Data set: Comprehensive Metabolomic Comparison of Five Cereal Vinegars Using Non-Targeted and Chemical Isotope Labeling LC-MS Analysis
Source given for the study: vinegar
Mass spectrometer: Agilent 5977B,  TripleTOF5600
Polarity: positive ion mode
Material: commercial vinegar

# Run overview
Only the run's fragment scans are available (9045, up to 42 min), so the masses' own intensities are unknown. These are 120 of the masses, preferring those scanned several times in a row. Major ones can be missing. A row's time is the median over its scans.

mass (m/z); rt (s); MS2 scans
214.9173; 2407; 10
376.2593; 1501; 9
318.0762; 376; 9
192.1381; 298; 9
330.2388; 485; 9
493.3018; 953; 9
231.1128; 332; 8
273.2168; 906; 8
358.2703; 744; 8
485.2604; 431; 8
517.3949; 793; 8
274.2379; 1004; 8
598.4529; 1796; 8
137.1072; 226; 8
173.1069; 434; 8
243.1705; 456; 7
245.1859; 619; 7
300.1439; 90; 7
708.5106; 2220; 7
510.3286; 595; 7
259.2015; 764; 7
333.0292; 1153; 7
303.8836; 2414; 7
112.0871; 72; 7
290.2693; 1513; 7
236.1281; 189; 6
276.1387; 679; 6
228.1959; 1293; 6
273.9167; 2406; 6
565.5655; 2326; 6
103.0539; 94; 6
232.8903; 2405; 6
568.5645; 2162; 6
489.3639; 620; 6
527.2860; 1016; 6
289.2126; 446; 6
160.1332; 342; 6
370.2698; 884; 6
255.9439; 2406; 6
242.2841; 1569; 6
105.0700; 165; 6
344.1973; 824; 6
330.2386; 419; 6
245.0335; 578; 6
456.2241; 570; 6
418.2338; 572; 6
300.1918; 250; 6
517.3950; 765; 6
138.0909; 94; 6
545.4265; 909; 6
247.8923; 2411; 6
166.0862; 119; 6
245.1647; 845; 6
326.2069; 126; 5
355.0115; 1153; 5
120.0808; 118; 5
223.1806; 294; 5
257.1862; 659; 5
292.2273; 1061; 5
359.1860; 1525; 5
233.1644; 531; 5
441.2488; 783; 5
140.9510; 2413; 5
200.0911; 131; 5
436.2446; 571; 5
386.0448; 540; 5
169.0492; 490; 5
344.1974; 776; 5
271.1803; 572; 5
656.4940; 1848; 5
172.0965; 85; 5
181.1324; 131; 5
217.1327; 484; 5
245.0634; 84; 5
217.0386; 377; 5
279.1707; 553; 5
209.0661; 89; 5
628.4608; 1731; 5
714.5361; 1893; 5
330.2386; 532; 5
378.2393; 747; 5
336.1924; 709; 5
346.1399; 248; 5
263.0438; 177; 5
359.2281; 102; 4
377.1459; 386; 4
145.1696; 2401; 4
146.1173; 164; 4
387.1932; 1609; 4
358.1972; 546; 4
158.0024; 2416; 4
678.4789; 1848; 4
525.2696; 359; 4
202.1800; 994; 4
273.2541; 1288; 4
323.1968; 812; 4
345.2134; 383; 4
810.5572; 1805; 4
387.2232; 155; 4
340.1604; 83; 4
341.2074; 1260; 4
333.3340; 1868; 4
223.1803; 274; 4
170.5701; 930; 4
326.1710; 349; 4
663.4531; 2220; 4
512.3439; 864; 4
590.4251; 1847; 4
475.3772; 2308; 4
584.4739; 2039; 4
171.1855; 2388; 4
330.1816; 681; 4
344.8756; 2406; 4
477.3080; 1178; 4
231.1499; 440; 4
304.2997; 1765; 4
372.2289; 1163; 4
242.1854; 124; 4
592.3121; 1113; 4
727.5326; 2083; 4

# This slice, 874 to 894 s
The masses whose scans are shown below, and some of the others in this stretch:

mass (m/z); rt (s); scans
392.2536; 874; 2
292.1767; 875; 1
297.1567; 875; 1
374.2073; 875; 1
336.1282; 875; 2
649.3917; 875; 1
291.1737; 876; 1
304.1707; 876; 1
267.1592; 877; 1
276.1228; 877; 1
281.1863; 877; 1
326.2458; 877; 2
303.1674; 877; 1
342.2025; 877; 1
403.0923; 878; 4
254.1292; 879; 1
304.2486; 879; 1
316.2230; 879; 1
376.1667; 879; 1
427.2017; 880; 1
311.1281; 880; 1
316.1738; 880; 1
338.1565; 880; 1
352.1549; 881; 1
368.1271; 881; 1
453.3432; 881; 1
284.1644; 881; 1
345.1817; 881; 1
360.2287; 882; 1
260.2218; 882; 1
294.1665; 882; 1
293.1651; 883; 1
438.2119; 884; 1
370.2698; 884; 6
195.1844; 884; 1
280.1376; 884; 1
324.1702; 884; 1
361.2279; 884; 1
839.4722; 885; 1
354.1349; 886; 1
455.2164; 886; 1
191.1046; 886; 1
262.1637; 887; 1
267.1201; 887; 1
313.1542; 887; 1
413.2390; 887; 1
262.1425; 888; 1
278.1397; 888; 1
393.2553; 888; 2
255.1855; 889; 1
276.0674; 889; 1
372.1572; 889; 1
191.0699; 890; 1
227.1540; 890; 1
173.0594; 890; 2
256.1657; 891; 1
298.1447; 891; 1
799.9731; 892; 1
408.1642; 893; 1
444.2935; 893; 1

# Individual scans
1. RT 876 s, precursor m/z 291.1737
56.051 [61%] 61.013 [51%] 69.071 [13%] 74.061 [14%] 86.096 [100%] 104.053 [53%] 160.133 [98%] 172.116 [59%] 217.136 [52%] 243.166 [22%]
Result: Ion C13H27N2O3S+, likely [M+H]+ of C13H26N2O3S; structure open. Class: Carboxylic acids and derivatives.
Ranked candidates for C13H26N2O3S [M+H]+:
CCOC(=O)C(NC(=O)C(N)CCSC)C(C)CC (in silico), p=0.21
CCOC(=O)C(CC(C)C)NC(=O)C(N)CCSC, p=0.14
something else, p=0.65
Peak assignments:
217.136: C10H21N2OS+ loss of C3H6O2
172.116: C9H18NS+ loss of C4H9NO3
160.133: C8H18NO2+ loss of C5H9NOS
104.053: C4H10NS+ loss of C9H17NO3
86.096: C5H12N+
74.061: C3H8NO+
69.071: C5H9+

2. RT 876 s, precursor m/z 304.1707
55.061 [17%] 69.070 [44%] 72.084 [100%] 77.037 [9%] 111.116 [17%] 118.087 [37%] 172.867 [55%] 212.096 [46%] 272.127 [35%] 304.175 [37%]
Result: Small ions: 118.087 C5H12NO2+, 111.116 C8H15+, 69.070 C5H9+.

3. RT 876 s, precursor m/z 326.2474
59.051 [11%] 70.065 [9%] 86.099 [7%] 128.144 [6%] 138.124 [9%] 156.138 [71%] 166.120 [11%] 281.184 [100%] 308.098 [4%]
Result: Small ions: 128.144 C8H18N+, 70.065 C4H8N+.

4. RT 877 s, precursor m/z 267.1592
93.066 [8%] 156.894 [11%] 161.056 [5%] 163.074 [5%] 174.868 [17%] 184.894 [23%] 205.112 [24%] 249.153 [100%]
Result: Best ion formula, uncertain: C15H23O4+. Some main peaks are unassigned, so the spectrum may be mixed.

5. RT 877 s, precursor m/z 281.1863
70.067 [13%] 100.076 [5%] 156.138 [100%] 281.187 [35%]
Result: Ion C15H25N2O3+, likely [M+H]+ of C15H24N2O3; structure open. Class: Carboxylic acids and derivatives.
Peak assignments:
281.187: precursor
156.138: C9H18NO+ loss of C6H7NO2
100.076: C5H10NO+ loss of C10H15NO2

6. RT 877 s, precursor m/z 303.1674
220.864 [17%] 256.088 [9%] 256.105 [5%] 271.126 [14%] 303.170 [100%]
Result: The ion is C15H24N2NaO3+. This ion alone may not settle the call.

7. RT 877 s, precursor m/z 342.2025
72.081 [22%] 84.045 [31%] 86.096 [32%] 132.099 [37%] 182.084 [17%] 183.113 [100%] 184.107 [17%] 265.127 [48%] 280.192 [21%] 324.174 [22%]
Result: Small ions: 86.096 C5H12N+, 84.045 C4H6NO+, 72.081 C4H10N+. Often a marker: 86.096 (leucine or isoleucine immonium), 84.045 (glutamate or glutamine fragment); isomers are possible.

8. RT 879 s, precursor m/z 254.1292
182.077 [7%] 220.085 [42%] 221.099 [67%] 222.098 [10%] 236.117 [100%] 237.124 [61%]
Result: Best ion formula, uncertain: C15H16N3O+.

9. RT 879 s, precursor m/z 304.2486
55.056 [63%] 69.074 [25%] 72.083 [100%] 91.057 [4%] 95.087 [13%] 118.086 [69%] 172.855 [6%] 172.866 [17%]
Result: Best ion formula, uncertain: C16H34NO4+. The call may need more than this one scan. Some main peaks are unassigned, so the spectrum may be mixed.

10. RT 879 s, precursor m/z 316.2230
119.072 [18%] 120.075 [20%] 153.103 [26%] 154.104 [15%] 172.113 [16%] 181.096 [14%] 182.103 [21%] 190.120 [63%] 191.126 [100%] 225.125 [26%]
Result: Best ion formula, uncertain: C15H30N3O4+. The call may need more than this one scan.
Peak assignments:
172.113: C12H14N+
153.103: C8H13N2O+ loss of C7H17NO3
119.072: C8H9N+•

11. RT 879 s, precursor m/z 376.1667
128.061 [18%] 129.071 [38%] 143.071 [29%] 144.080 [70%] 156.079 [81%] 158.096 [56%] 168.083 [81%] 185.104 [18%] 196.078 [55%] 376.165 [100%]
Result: Small ions: 129.071 C10H9+.

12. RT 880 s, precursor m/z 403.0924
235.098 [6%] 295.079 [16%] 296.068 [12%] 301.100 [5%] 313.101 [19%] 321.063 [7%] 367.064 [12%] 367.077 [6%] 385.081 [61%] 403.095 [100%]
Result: Tentative formulas, best first: C17H20N2NaO6S+, score 0.11.

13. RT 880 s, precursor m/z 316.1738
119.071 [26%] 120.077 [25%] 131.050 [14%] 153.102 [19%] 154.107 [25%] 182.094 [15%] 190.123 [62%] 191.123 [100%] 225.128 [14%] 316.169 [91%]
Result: Ion C18H23N2O3+, likely [M+H]+ of C18H22N2O3; structure open. The selected precursor is its M+1 isotope peak.

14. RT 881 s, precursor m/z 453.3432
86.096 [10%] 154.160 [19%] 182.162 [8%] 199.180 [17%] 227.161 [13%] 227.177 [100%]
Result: The ion is C24H45N4O4+. Class: Carboxylic acids and derivatives.
Peak assignments:
227.177: C12H23N2O2+
199.180: C11H23N2O+
154.160: C10H20N+
86.096: C5H12N+

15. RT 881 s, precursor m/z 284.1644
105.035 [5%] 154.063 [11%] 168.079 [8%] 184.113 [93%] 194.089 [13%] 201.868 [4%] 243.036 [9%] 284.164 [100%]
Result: Ion C18H22NO2+, likely [M+H]+ of C18H21NO2; structure open.
Peak assignments:
284.164: precursor
184.113: C13H14N+ loss of C5H8O2
105.035: C7H5O+ loss of C11H17NO

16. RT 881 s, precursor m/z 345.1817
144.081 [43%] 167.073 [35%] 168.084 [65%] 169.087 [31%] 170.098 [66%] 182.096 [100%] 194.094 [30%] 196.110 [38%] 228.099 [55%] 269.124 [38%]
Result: Small ions: 170.098 C12H12N+, 144.081 C10H10N+.

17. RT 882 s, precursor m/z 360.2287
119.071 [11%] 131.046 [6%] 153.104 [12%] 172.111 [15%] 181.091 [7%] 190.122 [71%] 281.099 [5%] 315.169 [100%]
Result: Tentative formulas, best first: C20H30N3O3+, score 0.13. Small ions: 119.071 C5H11O3+.

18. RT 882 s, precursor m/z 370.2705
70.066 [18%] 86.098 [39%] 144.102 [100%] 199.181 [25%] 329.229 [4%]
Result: Ion C19H36N3O4+, likely [M+H]+ of C19H35N3O4; structure open. Class: Carboxylic acids and derivatives.
Ranked candidates for C19H35N3O4 [M+H]+:
CCOC(=O)C1CCCN1C(=O)C(NC(=O)C(N)C(C)CC)C(C)CC (in silico), p=0.10
something else, p=0.90
Peak assignments:
199.181: C11H23N2O+ loss of C8H13NO3
144.102: C7H14NO2+
86.098: C5H12N+

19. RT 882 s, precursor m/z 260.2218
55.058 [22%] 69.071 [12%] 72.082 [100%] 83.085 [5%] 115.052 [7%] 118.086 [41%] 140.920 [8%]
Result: Ion C14H30NO3+, likely [M+H]+ of C14H29NO3; structure open.
Peak assignments:
118.086: C5H12NO2+ loss of C9H18O
83.085: C6H11+ loss of C8H19NO3
72.082: C4H10N+ loss of C10H20O3

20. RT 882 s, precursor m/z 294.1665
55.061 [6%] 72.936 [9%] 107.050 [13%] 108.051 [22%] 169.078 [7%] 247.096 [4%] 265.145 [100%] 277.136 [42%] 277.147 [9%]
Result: Best ion formula, uncertain: C19H21N2O+. The selected precursor is its M+1 isotope peak.

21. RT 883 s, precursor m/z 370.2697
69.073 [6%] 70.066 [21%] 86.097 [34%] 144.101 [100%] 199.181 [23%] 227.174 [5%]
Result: Ion C19H36N3O4+, likely [M+H]+ of C19H35N3O4; structure open. Class: Carboxylic acids and derivatives.
Ranked candidates for C19H35N3O4 [M+H]+:
CCOC(=O)C1CCCN1C(=O)C(NC(=O)C(N)C(C)CC)C(C)CC (in silico), p=0.10
something else, p=0.90
Peak assignments:
199.181: C11H23N2O+ loss of C8H13NO3
144.101: C7H14NO2+
86.097: C5H12N+

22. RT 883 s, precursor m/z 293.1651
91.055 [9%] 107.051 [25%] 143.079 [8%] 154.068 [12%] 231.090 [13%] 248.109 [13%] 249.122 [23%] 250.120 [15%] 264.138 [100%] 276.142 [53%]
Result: The ion is C19H21N2O+.

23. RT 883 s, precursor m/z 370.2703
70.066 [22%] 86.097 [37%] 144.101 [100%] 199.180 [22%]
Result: Ion C19H36N3O4+, likely [M+H]+ of C19H35N3O4; structure open. Class: Carboxylic acids and derivatives.
Ranked candidates for C19H35N3O4 [M+H]+:
CCOC(=O)C1CCCN1C(=O)C(NC(=O)C(N)C(C)CC)C(C)CC (in silico), p=0.10
something else, p=0.90
Peak assignments:
199.180: C11H23N2O+ loss of C8H13NO3
144.101: C7H14NO2+
86.097: C5H12N+

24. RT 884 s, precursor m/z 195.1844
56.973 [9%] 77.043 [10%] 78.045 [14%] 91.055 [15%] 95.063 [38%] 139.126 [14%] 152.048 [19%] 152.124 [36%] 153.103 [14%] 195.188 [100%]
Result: Not annotated.

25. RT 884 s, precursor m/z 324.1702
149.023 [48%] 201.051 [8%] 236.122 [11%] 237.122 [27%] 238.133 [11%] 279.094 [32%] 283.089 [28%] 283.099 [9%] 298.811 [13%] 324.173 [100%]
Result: Best ion formula, uncertain: C19H22N3O2+.

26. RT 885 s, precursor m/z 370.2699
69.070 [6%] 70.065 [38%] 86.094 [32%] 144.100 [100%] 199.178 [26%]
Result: Small ions: 70.065 C4H8N+, 69.070 C5H9+. Often a marker: 70.065 (proline immonium); isomers are possible.

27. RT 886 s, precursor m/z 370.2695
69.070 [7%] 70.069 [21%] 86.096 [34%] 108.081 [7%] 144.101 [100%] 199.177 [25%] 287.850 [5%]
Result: Small ions: 108.081 C7H10N+, 86.096 C5H12N+, 69.070 C5H9+. Often a marker: 86.096 (leucine or isoleucine immonium); isomers are possible.

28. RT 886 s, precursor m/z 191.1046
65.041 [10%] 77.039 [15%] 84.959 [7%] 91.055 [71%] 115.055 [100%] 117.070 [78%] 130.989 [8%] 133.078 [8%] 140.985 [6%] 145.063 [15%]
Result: Ion C12H15O2+, likely [M+H]+ of C12H14O2; structure open.
Ranked candidates for C12H14O2 [M+H]+:
[(E)-3-phenylprop-2-enyl] propanoate, CCC(=O)OCC=Cc1ccccc1, p=0.26
something else, p=0.74
Peak assignments:
117.070: C9H9+ loss of C3H6O2
115.055: C9H7+ loss of C3H8O2
91.055: C7H7+ loss of C5H8O2
77.039: C6H5+ loss of C6H10O2

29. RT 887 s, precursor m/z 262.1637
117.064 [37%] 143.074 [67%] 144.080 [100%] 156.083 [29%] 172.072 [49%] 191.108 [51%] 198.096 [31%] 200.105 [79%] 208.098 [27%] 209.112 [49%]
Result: Best ion formula, uncertain: C12H24NO5+. A better scan would help confirm this.

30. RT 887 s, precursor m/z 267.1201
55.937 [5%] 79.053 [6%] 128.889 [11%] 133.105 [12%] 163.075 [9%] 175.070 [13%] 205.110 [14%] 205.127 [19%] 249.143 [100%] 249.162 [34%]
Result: Best ion formula, uncertain: C12H20NaO5+. This ion alone may not settle the call. Some main peaks are unassigned, so the spectrum may be mixed.

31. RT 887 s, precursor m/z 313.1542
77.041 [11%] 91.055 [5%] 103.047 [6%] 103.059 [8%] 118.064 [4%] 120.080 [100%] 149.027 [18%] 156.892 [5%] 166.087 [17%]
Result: Best ion formula, uncertain: C18H21N2O3+. The call may need more than this one scan.

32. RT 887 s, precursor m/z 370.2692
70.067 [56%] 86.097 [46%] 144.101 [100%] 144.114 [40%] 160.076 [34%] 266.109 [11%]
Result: Ion C19H36N3O4+, likely [M+H]+ of C19H35N3O4; structure open. Class: Carboxylic acids and derivatives.
Ranked candidates for C19H35N3O4 [M+H]+:
CCOC(=O)C1CCCN1C(=O)C(NC(=O)C(N)C(C)CC)C(C)CC (in silico), p=0.10
something else, p=0.90
Peak assignments:
160.076: C10H10NO+
144.114: C6H14N3O+
144.101: C7H14NO2+
86.097: C5H12N+

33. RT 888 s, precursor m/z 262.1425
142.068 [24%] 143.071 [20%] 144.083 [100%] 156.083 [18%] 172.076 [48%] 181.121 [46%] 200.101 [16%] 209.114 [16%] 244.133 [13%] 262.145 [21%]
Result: Neutral losses: H2O to 244.133.

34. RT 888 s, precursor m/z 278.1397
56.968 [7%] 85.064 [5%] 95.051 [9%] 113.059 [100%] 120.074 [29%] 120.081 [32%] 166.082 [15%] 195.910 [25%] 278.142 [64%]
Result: Tentative formulas, best first: C15H20NO4+, score 0.24. Small ions: 120.081 C8H10N+. Often a marker: 120.081 (phenylalanine immonium); isomers are possible.

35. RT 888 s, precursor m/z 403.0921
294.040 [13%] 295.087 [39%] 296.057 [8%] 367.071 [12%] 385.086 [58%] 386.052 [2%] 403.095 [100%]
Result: Tentative formulas, best first: C12H24N2O9PS+, score 0.13. Neutral losses: 2 H2O to 367.071.

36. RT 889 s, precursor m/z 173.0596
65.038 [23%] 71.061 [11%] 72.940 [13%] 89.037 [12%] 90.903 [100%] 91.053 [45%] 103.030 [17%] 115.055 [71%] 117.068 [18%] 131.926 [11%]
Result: The ion is C11H9O2+. This ion alone may not settle the call. Some main peaks are unassigned, so the spectrum may be mixed.

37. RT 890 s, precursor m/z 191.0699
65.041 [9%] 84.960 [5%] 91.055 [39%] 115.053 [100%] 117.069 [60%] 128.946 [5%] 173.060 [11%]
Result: Ion C11H11O3+, likely [M+H]+ of C11H10O3; structure open.
Peak assignments:
173.060: C11H9O2+ loss of H2O
117.069: C9H9+ loss of C2H2O3
115.053: C9H7+ loss of C2H4O3
91.055: C7H7+ loss of C4H4O3

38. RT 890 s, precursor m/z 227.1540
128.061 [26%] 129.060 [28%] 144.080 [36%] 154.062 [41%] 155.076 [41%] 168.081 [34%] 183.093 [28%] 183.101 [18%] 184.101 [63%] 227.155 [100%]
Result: Ion C15H19N2+, likely [M+H]+ of C15H18N2; structure open.

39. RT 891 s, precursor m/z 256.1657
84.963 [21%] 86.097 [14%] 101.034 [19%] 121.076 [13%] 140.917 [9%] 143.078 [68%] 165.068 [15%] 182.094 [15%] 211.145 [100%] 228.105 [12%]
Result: Neutral losses: CH3NO to 211.145. Small ions: 121.076 C7H9N2+, 101.034 C3H5N2O2+, 86.097 C5H12N+.

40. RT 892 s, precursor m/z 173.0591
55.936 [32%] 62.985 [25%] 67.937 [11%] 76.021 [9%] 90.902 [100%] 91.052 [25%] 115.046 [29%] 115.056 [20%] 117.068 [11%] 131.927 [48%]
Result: Elutes with scan 37, and together they fit one molecule, C11H10O3, as [M+H]+ there and [M+H-H2O]+ here. So this ion is probably C11H9O2+.

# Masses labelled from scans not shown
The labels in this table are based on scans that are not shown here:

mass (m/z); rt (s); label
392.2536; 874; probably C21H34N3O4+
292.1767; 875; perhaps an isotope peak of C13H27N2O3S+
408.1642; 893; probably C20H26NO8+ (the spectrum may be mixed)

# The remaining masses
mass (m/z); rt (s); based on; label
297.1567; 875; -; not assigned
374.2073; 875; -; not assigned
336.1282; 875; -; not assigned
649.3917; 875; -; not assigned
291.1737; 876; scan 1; probably C13H26N2O3S [M+H]+
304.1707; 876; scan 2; not assigned
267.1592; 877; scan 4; tentatively C15H23O4+ (the spectrum may be mixed)
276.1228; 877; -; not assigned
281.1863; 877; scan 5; probably C15H24N2O3 [M+H]+
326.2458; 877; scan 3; not assigned
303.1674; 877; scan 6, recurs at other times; probably C15H24N2NaO3+ (perhaps background, or a peak's tail)
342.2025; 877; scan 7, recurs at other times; not assigned (perhaps background, or a peak's tail)
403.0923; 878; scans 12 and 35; not assigned
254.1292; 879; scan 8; tentatively C15H16N3O+
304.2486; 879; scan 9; tentatively C16H34NO4+ (the spectrum may be mixed)
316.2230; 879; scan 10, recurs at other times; tentatively C15H30N3O4+ (perhaps background, or a peak's tail)
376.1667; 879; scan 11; not assigned
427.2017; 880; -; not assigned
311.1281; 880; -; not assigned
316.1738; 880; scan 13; perhaps an isotope peak of C18H23N2O3+
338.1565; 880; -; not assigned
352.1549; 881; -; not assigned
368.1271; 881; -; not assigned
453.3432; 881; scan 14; C24H45N4O4+
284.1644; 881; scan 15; probably C18H21NO2 [M+H]+
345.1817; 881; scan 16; not assigned
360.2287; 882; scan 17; not assigned
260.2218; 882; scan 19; probably C14H29NO3 [M+H]+
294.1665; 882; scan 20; perhaps an isotope peak of C19H21N2O+
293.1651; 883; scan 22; probably C19H21N2O+
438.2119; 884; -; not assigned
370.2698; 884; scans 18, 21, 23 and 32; probably C19H35N3O4 [M+H]+
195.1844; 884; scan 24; not assigned
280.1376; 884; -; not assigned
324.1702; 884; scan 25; tentatively C19H22N3O2+
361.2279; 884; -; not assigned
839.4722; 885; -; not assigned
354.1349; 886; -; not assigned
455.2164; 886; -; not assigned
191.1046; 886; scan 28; probably C12H14O2 [M+H]+
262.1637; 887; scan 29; tentatively C12H24NO5+
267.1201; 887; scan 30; tentatively C12H20NaO5+ (the spectrum may be mixed)
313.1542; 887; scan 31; tentatively C18H21N2O3+
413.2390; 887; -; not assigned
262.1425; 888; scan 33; not assigned
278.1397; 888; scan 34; not assigned
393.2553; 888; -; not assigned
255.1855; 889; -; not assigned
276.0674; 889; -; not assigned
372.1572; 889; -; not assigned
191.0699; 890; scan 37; probably C11H10O3 [M+H]+
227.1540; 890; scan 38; probably C15H18N2 [M+H]+
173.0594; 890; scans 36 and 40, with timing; probably [M+H-H2O]+ of the molecule that gives 191.0699 (C11H10O3)
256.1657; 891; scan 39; not assigned
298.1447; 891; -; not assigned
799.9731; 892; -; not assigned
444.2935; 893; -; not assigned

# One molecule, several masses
- At 890 s, 2 masses probably come from one molecule, C11H10O3: 191.0699 [M+H]+ and 173.0594 [M+H-H2O]+.